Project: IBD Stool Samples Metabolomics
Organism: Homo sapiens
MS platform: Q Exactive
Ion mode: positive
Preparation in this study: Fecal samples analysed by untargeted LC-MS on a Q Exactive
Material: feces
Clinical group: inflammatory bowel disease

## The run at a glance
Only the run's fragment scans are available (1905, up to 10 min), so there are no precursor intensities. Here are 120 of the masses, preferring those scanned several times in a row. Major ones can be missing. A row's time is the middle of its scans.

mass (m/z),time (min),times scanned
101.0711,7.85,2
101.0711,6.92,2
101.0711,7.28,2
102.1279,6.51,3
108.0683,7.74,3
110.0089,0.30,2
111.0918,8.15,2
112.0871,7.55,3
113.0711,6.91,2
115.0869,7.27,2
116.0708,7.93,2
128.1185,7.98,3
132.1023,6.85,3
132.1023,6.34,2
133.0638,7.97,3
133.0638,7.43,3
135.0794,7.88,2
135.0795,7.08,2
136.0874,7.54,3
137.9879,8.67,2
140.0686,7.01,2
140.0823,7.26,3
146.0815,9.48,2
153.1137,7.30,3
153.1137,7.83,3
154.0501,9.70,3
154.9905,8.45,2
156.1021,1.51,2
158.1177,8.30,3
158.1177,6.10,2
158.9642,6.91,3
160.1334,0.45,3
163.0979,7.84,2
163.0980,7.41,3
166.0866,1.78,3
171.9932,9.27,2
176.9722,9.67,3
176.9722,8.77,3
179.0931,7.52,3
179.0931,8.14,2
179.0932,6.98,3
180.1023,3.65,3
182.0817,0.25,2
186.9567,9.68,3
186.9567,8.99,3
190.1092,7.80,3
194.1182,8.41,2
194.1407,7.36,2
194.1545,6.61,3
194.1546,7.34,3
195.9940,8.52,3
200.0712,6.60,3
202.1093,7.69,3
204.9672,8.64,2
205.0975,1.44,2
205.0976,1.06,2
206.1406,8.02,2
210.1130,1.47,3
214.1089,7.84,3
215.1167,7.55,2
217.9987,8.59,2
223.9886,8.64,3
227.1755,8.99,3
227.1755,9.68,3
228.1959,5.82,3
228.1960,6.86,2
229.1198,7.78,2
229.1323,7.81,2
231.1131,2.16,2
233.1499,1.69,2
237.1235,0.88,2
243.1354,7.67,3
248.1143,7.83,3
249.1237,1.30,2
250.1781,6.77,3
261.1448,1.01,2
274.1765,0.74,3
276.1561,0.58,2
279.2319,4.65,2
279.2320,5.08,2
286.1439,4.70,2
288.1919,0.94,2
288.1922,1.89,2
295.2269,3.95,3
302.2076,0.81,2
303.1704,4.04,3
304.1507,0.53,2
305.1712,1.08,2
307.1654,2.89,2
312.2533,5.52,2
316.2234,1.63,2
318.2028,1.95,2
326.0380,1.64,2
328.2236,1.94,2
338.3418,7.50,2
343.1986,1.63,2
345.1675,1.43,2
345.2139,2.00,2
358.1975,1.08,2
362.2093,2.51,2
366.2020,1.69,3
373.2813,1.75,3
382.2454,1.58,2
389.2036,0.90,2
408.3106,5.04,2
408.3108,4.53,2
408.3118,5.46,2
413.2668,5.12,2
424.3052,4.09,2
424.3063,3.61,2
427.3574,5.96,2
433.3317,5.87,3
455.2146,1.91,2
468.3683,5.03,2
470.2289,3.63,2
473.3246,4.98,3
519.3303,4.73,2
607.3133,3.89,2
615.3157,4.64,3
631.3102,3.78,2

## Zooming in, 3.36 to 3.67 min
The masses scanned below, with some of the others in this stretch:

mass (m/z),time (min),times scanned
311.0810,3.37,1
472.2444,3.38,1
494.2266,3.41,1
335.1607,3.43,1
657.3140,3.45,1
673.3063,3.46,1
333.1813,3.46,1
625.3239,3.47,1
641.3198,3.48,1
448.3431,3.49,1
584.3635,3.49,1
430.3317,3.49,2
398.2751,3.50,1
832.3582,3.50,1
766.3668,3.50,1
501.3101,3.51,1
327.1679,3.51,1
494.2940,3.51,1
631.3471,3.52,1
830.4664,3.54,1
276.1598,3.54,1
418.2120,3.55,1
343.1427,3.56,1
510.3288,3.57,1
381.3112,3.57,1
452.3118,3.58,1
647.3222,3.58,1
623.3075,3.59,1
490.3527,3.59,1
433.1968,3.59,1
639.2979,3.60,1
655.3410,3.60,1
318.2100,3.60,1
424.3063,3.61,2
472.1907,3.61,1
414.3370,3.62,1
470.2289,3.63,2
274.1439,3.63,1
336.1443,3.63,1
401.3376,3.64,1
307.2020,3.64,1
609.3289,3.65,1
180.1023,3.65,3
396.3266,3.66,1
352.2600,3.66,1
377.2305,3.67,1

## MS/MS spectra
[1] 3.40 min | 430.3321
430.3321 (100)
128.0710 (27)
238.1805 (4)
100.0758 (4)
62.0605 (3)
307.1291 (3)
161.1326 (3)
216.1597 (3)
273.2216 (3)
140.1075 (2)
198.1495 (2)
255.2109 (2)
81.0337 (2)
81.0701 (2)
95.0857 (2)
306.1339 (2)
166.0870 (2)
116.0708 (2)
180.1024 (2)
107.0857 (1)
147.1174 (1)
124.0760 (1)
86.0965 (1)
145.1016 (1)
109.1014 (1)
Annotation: Likely formula C27H43NO3 ([M+H]+, ion C27H44NO3+). (p = 0.88).
Assigned peaks:
430.3321 C27H44NO3+ (precursor)
273.2216 C19H29O+ (loss of C8H15NO2)
255.2109 C19H27+ (loss of C8H17NO3)
238.1805 C14H24NO2+ (loss of C13H20O)
216.1597 C11H22NO3+
198.1495 C11H20NO2+
180.1024 C10H14NO2+
166.0870 C9H12NO2+
161.1326 C12H17+
147.1174 C11H15+
145.1016 C11H13+
140.1075 C8H14NO+
128.0710 C6H10NO2+
124.0760 C7H10NO+
116.0708 C5H10NO2+
109.1014 C8H13+
107.0857 C8H11+
100.0758 C5H10NO+
95.0857 C7H11+
86.0965 C5H12N+
81.0701 C6H9+
81.0337 C5H5O+
62.0605 C2H8NO+

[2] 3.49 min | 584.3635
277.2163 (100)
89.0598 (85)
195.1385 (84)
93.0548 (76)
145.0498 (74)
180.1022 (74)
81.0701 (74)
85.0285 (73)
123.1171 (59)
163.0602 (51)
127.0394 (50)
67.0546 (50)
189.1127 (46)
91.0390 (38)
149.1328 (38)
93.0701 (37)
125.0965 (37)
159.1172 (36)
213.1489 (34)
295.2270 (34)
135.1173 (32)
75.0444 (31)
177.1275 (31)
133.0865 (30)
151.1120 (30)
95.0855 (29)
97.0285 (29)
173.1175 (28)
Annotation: Ion formula probably C27H54NO12+. (p = 0.74).
Assigned peaks:
295.2270 C18H31O3+
277.2163 C18H29O2+
213.1489 C12H21O3+
195.1385 C12H19O2+
189.1127 C9H17O4+
180.1022 C10H14NO2+
177.1275 C12H17O+
173.1175 C9H17O3+
163.0602 C6H11O5+
159.1172 C12H15+
151.1120 C10H15O+
149.1328 C11H17+
145.0498 C6H9O4+
135.1173 C10H15+
133.0865 C6H13O3+
127.0394 C6H7O3+
125.0965 C8H13O+
123.1171 C9H15+
97.0285 C5H5O2+
95.0855 C7H11+
93.0701 C7H9+
93.0548 C3H9O3+
91.0390 C3H7O3+
89.0598 C4H9O2+
85.0285 C4H5O2+
81.0701 C6H9+
75.0444 C3H7O2+
67.0546 C5H7+

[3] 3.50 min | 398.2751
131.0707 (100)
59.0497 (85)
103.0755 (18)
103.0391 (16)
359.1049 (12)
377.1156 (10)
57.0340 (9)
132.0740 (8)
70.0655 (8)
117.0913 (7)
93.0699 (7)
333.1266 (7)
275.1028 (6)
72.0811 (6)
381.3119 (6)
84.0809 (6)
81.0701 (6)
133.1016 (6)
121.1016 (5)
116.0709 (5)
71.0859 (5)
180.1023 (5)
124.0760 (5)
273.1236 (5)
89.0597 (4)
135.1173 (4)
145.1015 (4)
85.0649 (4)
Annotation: Ion formula probably C18H40NO8+. (p = 0.56).
Assigned peaks:
180.1023 C10H14NO2+
145.1015 C11H13+
135.1173 C10H15+
133.1016 C10H13+
131.0707 C6H11O3+
124.0760 C7H10NO+
121.1016 C9H13+
117.0913 C6H13O2+
116.0709 C5H10NO2+
103.0755 C5H11O2+
103.0391 C4H7O3+
93.0699 C7H9+
89.0597 C4H9O2+
85.0649 C5H9O+
84.0809 C5H10N+
81.0701 C6H9+
72.0811 C4H10N+
71.0859 C5H11+
70.0655 C4H8N+
59.0497 C3H7O+
57.0340 C3H5O+

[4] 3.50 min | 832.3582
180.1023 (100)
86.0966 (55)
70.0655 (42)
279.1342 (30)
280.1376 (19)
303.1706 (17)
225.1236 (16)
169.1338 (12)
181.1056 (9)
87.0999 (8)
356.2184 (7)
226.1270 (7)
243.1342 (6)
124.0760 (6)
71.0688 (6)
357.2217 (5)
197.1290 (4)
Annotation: Small ions: 169.1338 C9H17N2O+, 124.0760 C7H10NO+, 86.0966 C5H12N+, 70.0655 C4H8N+. Commonly read as 86.0966 (leucine or isoleucine immonium), 70.0655 (proline immonium), though other structures fit.

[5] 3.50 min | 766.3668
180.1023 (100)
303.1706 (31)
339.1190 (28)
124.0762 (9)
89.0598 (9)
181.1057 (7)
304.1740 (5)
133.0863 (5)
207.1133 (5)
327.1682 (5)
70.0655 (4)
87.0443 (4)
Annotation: Small ions: 124.0762 C7H10NO+, 89.0598 C4H9O2+.

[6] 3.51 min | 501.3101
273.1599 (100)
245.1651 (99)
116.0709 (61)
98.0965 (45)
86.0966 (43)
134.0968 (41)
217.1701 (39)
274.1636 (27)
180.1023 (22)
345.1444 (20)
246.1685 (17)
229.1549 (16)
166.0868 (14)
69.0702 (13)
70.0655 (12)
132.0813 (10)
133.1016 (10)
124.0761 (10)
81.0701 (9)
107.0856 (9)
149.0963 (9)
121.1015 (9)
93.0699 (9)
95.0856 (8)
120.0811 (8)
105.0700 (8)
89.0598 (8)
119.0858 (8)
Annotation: Small ions: 166.0868 C9H12NO2+, 149.0963 C10H13O+, 134.0968 C9H12N+, 133.1016 C10H13+, 132.0813 C9H10N+, 124.0761 C7H10NO+, 121.1015 C9H13+, 120.0811 C8H10N+, 119.0858 C9H11+, 116.0709 C5H10NO2+, 107.0856 C8H11+, 105.0700 C8H9+, 98.0965 C6H12N+, 95.0856 C7H11+, 93.0699 C7H9+, 89.0598 C4H9O2+, 86.0966 C5H12N+, 81.0701 C6H9+, 70.0655 C4H8N+, 69.0702 C5H9+. Commonly read as 86.0966 (leucine or isoleucine immonium), though other structures fit.

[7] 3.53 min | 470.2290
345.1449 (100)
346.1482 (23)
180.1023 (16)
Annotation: Tentative formulas, best first: C25H32N3O6+, score 0.34.

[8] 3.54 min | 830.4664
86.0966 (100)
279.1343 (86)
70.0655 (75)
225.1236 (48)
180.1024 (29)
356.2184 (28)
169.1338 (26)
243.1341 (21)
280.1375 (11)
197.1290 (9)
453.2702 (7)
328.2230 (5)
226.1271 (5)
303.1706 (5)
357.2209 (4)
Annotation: Likely formula C41H63N7O11 ([M+H]+, ion C41H64N7O11+). (p = 0.82).
Assigned peaks:
356.2184 C17H30N3O5+
328.2230 C16H30N3O4+
303.1706 C17H23N2O3+
279.1343 C14H19N2O4+
243.1341 C11H19N2O4+
225.1236 C11H17N2O3+
197.1290 C10H17N2O2+
180.1024 C10H14NO2+
169.1338 C9H17N2O+
86.0966 C5H12N+
70.0655 C4H8N+

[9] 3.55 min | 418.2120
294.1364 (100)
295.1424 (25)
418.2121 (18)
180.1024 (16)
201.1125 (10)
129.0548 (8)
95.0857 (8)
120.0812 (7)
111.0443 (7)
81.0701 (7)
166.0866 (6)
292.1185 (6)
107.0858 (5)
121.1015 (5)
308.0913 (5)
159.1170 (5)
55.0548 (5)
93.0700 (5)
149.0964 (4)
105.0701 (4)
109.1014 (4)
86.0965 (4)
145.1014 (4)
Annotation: Small ions: 166.0866 C9H12NO2+, 159.1170 C12H15+, 129.0548 C6H9O3+, 121.1015 C9H13+, 120.0812 C8H10N+, 111.0443 C6H7O2+, 107.0858 C8H11+, 95.0857 C7H11+, 81.0701 C6H9+.

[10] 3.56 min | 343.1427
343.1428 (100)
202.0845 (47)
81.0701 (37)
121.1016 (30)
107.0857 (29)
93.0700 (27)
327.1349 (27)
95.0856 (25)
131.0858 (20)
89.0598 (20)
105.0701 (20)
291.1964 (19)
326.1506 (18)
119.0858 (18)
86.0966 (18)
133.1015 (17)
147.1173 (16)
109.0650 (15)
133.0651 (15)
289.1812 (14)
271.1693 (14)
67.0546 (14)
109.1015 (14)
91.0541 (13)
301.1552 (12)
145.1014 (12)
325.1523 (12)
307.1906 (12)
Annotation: Small ions: 147.1173 C11H15+, 145.1014 C11H13+, 133.1015 C10H13+, 131.0858 C10H11+, 121.1016 C9H13+, 119.0858 C9H11+, 109.1015 C8H13+, 109.0650 C7H9O+, 107.0857 C8H11+, 105.0701 C8H9+, 95.0856 C7H11+, 93.0700 C7H9+, 91.0541 C7H7+, 89.0598 C4H9O2+, 86.0966 C5H12N+, 81.0701 C6H9+, 67.0546 C5H7+. Commonly read as 91.0541 (benzyl or tropylium), 89.0598 (polyethylene glycol unit), 86.0966 (leucine or isoleucine immonium), though other structures fit.

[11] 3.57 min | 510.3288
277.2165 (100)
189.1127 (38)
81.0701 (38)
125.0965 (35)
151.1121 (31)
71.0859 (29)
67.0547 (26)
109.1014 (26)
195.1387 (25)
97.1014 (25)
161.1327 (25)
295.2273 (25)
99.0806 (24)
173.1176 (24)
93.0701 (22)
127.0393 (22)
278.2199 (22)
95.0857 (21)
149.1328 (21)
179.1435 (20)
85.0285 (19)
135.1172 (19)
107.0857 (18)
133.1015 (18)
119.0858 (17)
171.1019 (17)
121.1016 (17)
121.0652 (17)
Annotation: Likely formula C24H44O10 ([M+NH4]+, ion C24H48NO10+). (p = 0.89).
Assigned peaks:
277.2165 C18H29O2+
195.1387 C12H19O2+
189.1127 C9H17O4+
179.1435 C12H19O+
173.1176 C9H17O3+
171.1019 C9H15O3+
161.1327 C12H17+
151.1121 C10H15O+
149.1328 C11H17+
135.1172 C10H15+
133.1015 C10H13+
127.0393 C6H7O3+
125.0965 C8H13O+
121.1016 C9H13+
121.0652 C8H9O+
119.0858 C9H11+
109.1014 C8H13+
107.0857 C8H11+
99.0806 C6H11O+
97.1014 C7H13+
95.0857 C7H11+
93.0701 C7H9+
85.0285 C4H5O2+
81.0701 C6H9+
71.0859 C5H11+
67.0547 C5H7+

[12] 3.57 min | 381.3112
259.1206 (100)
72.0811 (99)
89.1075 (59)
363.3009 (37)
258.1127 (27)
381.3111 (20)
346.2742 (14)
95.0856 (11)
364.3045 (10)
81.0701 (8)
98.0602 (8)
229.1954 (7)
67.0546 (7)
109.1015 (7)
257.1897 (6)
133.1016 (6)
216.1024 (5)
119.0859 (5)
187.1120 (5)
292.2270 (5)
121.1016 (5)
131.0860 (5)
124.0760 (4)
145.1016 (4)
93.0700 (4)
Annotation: Likely formula C22H40N2O3 ([M+H]+, ion C22H41N2O3+). (p = 0.81).
Assigned peaks:
381.3111 C22H41N2O3+ (precursor)
363.3009 C22H39N2O2+ (loss of H2O)
346.2742 C22H36NO2+ (loss of H2O + NH3)
292.2270 C18H30NO2+ (loss of C4H11NO)
187.1120 C13H15O+
145.1016 C11H13+
133.1016 C10H13+
131.0860 C10H11+
124.0760 C7H10NO+
121.1016 C9H13+
119.0859 C9H11+
109.1015 C8H13+
98.0602 C5H8NO+
95.0856 C7H11+
93.0700 C7H9+
89.1075 C4H13N2+
81.0701 C6H9+
72.0811 C4H10N+
67.0546 C5H7+

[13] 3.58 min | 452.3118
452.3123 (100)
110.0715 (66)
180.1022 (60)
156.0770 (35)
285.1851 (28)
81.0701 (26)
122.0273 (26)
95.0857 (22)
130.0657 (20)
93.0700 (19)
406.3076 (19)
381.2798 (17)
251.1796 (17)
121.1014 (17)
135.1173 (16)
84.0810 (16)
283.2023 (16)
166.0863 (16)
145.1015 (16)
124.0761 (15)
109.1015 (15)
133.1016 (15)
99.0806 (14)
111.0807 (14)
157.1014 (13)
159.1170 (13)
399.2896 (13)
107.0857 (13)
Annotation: Likely formula C24H41N3O5 ([M+H]+, ion C24H42N3O5+). A better scan would help confirm this. (p = 0.76).
Assigned peaks:
452.3123 C24H42N3O5+ (precursor)
406.3076 C23H40N3O3+ (loss of CH2O2)
399.2896 C24H37N3O2+•
283.2023 C15H27N2O3+ (loss of C9H15NO2)
180.1022 C10H14NO2+
166.0863 C9H12NO2+
159.1170 C12H15+
157.1014 C12H13+
156.0770 C6H10N3O2+
145.1015 C11H13+
135.1173 C10H15+
133.1016 C10H13+
130.0657 C9H8N+
124.0761 C7H10NO+
121.1014 C9H13+
111.0807 C7H11O+
110.0715 C5H8N3+
109.1015 C8H13+
107.0857 C8H11+
99.0806 C6H11O+
95.0857 C7H11+
93.0700 C7H9+
84.0810 C5H10N+
81.0701 C6H9+
Candidates for C24H41N3O5 [M+H]+, with the chance of each:
O=C(O)CCCCCCCCCCCCCCCCC(=O)NC(Cc1cnc[nH]1)C(=O)O (in silico), p=0.09
O=C(CCCCCCCC1OC1CCCCCCCCO)NC(Cc1cnc[nH]1)C(=O)O (in silico), p=0.05
other, p=0.86

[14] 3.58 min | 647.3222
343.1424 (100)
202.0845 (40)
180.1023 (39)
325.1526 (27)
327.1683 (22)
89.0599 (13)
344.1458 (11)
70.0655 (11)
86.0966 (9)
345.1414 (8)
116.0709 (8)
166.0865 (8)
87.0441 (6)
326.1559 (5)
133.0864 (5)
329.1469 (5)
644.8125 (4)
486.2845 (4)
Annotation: Small ions: 133.0864 C6H13O3+, 116.0709 C5H10NO2+, 89.0599 C4H9O2+, 87.0441 C4H7O2+, 86.0966 C5H12N+, 70.0655 C4H8N+.

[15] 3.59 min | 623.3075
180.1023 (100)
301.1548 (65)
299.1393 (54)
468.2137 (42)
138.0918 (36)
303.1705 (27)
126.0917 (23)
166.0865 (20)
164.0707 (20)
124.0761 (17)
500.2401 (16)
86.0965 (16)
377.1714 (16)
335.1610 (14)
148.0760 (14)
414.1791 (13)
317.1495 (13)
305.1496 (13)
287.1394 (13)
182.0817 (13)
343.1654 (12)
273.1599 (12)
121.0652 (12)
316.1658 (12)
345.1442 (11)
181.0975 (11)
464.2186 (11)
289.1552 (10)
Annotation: Ion formula probably C33H43N4O8+. Another ion of the same compound would help confirm this. (p = 0.66).
Assigned peaks:
500.2401 C26H34N3O7+ (loss of C7H9NO)
468.2137 C25H30N3O6+ (loss of C8H13NO2)
464.2186 C26H30N3O5+ (loss of C7H13NO3)
414.1791 C22H26N2O6+•
377.1714 C19H25N2O6+
345.1442 C18H21N2O5+
343.1654 C19H23N2O4+
335.1610 C17H23N2O5+
317.1495 C17H21N2O4+
316.1658 C17H22N3O3+
305.1496 C16H21N2O4+
303.1705 C17H23N2O3+
301.1548 C17H21N2O3+
299.1393 C17H19N2O3+
289.1552 C16H21N2O3+
287.1394 C16H19N2O3+
273.1599 C16H21N2O2+
182.0817 C9H12NO3+
181.0975 C9H13N2O2+
180.1023 C10H14NO2+
166.0865 C9H12NO2+
164.0707 C9H10NO2+
148.0760 C9H10NO+
138.0918 C8H12NO+
126.0917 C7H12NO+
124.0761 C7H10NO+
121.0652 C8H9O+
86.0965 C5H12N+

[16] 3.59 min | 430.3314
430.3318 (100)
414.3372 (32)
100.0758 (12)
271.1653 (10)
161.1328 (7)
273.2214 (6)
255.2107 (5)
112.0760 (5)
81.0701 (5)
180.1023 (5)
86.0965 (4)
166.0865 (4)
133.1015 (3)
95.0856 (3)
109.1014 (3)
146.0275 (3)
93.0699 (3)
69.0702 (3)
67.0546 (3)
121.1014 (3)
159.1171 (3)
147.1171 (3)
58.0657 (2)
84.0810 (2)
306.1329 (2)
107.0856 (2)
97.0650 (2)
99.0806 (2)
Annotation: Ion formula probably C27H44NO3+. (p = 0.55).
Assigned peaks:
430.3318 C27H44NO3+ (precursor)
273.2214 C19H29O+ (loss of C8H15NO2)
255.2107 C19H27+ (loss of C8H17NO3)
180.1023 C10H14NO2+
166.0865 C9H12NO2+
161.1328 C12H17+
159.1171 C12H15+
147.1171 C11H15+
133.1015 C10H13+
121.1014 C9H13+
112.0760 C6H10NO+
109.1014 C8H13+
107.0856 C8H11+
100.0758 C5H10NO+
99.0806 C6H11O+
97.0650 C6H9O+
95.0856 C7H11+
93.0699 C7H9+
86.0965 C5H12N+
84.0810 C5H10N+
81.0701 C6H9+
69.0702 C5H9+
67.0546 C5H7+
58.0657 C3H8N+

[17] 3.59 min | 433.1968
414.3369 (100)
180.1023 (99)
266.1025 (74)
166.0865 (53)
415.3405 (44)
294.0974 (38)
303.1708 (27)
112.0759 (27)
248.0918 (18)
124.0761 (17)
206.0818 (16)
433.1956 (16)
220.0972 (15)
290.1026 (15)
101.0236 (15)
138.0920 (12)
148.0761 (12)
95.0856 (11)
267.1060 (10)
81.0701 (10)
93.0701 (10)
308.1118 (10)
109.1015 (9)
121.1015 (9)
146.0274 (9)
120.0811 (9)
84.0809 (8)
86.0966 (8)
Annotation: The ion is C22H29N2O7+. A better scan would help confirm this. (p = 0.93).
Assigned peaks:
433.1956 C22H29N2O7+ (precursor)
303.1708 C17H23N2O3+ (loss of C5H6O4)
294.0974 C14H16NO6+ (loss of C8H13NO)
290.1026 C15H16NO5+ (loss of C7H13NO2)
266.1025 C13H16NO5+ (loss of C9H13NO2)
248.0918 C13H14NO4+ (loss of C9H15NO3)
220.0972 C12H14NO3+
206.0818 C11H12NO3+
180.1023 C10H14NO2+
166.0865 C9H12NO2+
148.0761 C9H10NO+
138.0920 C8H12NO+
124.0761 C7H10NO+
121.1015 C9H13+
120.0811 C8H10N+
112.0759 C6H10NO+
109.1015 C8H13+
101.0236 C4H5O3+
95.0856 C7H11+
93.0701 C7H9+
86.0966 C5H12N+
84.0809 C5H10N+
81.0701 C6H9+

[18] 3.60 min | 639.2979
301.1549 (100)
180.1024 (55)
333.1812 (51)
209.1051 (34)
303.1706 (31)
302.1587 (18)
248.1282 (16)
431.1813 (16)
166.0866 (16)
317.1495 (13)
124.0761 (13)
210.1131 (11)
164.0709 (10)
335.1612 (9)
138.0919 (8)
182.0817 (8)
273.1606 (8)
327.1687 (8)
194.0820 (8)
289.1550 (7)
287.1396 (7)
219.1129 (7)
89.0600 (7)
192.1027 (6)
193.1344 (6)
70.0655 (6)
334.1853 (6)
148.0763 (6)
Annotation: Small ions: 166.0866 C9H12NO2+, 138.0919 C8H12NO+, 124.0761 C7H10NO+, 89.0600 C4H9O2+, 70.0655 C4H8N+.

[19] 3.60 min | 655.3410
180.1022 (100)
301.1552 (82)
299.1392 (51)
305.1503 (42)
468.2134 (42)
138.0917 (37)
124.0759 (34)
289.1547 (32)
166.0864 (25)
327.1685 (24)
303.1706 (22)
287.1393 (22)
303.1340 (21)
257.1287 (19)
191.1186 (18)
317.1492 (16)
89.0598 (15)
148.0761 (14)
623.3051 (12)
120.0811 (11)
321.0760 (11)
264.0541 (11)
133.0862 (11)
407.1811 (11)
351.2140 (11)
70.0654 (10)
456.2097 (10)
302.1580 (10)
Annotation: Tentative formulas, best first: C27H51N4O14+, score 0.11. Small ions: 138.0917 C8H12NO+, 133.0862 C6H13O3+, 124.0759 C7H10NO+, 120.0811 C8H10N+, 89.0598 C4H9O2+, 70.0654 C4H8N+. Commonly read as 89.0598 (polyethylene glycol unit), though other structures fit.

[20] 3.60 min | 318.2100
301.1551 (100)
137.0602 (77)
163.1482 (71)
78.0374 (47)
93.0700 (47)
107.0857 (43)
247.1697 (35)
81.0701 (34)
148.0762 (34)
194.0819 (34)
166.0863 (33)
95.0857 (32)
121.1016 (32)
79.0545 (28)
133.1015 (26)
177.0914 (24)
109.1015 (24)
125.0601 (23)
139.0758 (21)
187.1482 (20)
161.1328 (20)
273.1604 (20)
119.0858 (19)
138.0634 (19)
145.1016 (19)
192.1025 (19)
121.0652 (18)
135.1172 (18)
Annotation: Small ions: 109.1015 C8H13+, 107.0857 C8H11+, 95.0857 C7H11+, 93.0700 C7H9+, 81.0701 C6H9+, 79.0545 C6H7+.

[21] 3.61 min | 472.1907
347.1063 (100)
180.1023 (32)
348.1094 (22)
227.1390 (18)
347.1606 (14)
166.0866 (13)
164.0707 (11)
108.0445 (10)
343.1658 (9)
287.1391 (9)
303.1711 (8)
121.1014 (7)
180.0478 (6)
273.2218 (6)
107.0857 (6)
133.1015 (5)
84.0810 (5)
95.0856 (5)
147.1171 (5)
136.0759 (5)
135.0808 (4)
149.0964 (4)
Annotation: Tentative formulas, best first: C24H30N3O5S+, score 0.56. The first would be C24H29N3O5S as [M+H]+. Assuming C24H30N3O5S+: peaks explained: 347.1606 C18H23N2O5+, 347.1063 C17H19N2O4S+, 343.1658 C19H23N2O4+, 303.1711 C17H23N2O3+, 287.1391 C16H19N2O3+, 227.1390 C11H19N2O3+, 180.1023 C10H14NO2+, 180.0478 C9H10NOS+, 166.0866 C9H12NO2+, 164.0707 C9H10NO2+, 149.0964 C10H13O+, 147.1171 C11H15+, 136.0759 C8H10NO+, 135.0808 C9H11O+, 133.1015 C10H13+, 121.1014 C9H13+, 108.0445 C6H6NO+, 107.0857 C8H11+, 95.0856 C7H11+, 84.0810 C5H10N+.

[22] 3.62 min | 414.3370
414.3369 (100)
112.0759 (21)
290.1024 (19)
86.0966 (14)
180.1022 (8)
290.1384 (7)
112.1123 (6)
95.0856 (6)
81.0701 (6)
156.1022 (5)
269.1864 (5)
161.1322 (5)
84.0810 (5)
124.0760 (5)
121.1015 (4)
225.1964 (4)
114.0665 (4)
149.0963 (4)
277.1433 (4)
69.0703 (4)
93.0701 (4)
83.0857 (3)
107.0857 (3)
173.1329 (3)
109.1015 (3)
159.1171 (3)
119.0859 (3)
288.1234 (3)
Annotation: Ion formula probably C27H44NO2+. (p = 0.53).
Assigned peaks:
414.3369 C27H44NO2+ (precursor)
180.1022 C10H14NO2+
173.1329 C13H17+
161.1322 C12H17+
159.1171 C12H15+
156.1022 C8H14NO2+
149.0963 C10H13O+
124.0760 C7H10NO+
121.1015 C9H13+
119.0859 C9H11+
112.1123 C7H14N+
112.0759 C6H10NO+
109.1015 C8H13+
107.0857 C8H11+
95.0856 C7H11+
93.0701 C7H9+
86.0966 C5H12N+
84.0810 C5H10N+
83.0857 C6H11+
81.0701 C6H9+
69.0703 C5H9+

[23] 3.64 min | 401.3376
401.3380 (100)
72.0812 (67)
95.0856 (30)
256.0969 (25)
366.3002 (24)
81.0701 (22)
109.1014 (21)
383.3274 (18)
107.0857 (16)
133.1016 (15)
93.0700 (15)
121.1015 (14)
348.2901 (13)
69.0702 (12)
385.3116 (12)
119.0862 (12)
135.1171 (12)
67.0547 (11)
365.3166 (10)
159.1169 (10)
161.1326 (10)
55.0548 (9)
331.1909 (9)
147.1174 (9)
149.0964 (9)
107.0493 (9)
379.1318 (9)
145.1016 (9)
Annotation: Likely formula C22H44N2O4 ([M+H]+, ion C22H45N2O4+). A better scan would help confirm this. (p = 0.86).
Assigned peaks:
401.3380 C22H45N2O4+ (precursor)
383.3274 C22H43N2O3+ (loss of H2O)
366.3002 C22H40NO3+ (loss of H2O + NH3)
365.3166 C22H41N2O2+ (loss of 2 H2O)
348.2901 C22H38NO2+ (loss of 2 H2O + NH3)
161.1326 C12H17+
159.1169 C12H15+
149.0964 C10H13O+
147.1174 C11H15+
145.1016 C11H13+
135.1171 C10H15+
133.1016 C10H13+
121.1015 C9H13+
119.0862 C9H11+
109.1014 C8H13+
107.0857 C8H11+
107.0493 C7H7O+
95.0856 C7H11+
93.0700 C7H9+
81.0701 C6H9+
72.0812 C4H10N+
69.0702 C5H9+
67.0547 C5H7+
55.0548 C4H7+

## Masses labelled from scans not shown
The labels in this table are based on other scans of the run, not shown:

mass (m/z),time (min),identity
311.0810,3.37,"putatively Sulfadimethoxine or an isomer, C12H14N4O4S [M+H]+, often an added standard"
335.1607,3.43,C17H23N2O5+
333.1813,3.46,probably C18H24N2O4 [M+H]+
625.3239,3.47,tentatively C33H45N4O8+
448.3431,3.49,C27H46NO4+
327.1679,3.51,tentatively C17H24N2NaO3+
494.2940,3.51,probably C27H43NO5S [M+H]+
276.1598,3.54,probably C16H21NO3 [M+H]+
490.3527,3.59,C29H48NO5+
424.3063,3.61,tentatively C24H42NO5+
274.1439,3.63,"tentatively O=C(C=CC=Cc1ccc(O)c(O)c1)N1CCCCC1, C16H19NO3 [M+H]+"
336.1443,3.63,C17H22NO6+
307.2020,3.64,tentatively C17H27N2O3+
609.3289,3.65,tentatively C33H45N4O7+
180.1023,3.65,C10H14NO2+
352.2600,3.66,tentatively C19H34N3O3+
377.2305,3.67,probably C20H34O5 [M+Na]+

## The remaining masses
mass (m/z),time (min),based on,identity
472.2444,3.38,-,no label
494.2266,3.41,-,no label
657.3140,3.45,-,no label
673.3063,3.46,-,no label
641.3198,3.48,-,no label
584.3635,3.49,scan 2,tentatively C27H54NO12+
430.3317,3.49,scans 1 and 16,probably C27H43NO3 [M+H]+
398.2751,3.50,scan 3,tentatively C18H40NO8+
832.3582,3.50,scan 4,no label
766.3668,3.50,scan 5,no label
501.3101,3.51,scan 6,no label
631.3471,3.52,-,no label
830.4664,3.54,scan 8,probably C41H63N7O11 [M+H]+
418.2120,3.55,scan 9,no label
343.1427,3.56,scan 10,no label
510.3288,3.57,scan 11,probably C24H44O10 [M+NH4]+
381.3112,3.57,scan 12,probably C22H40N2O3 [M+H]+
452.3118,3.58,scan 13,probably C24H41N3O5 [M+H]+
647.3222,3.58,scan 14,no label
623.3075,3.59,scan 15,tentatively C33H43N4O8+
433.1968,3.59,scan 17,probably C22H29N2O7+
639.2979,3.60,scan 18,no label
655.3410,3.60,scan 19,no label
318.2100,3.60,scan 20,no label
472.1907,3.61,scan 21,no label
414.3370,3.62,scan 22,tentatively C27H44NO2+
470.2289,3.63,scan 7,no label
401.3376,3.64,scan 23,probably C22H44N2O4 [M+H]+
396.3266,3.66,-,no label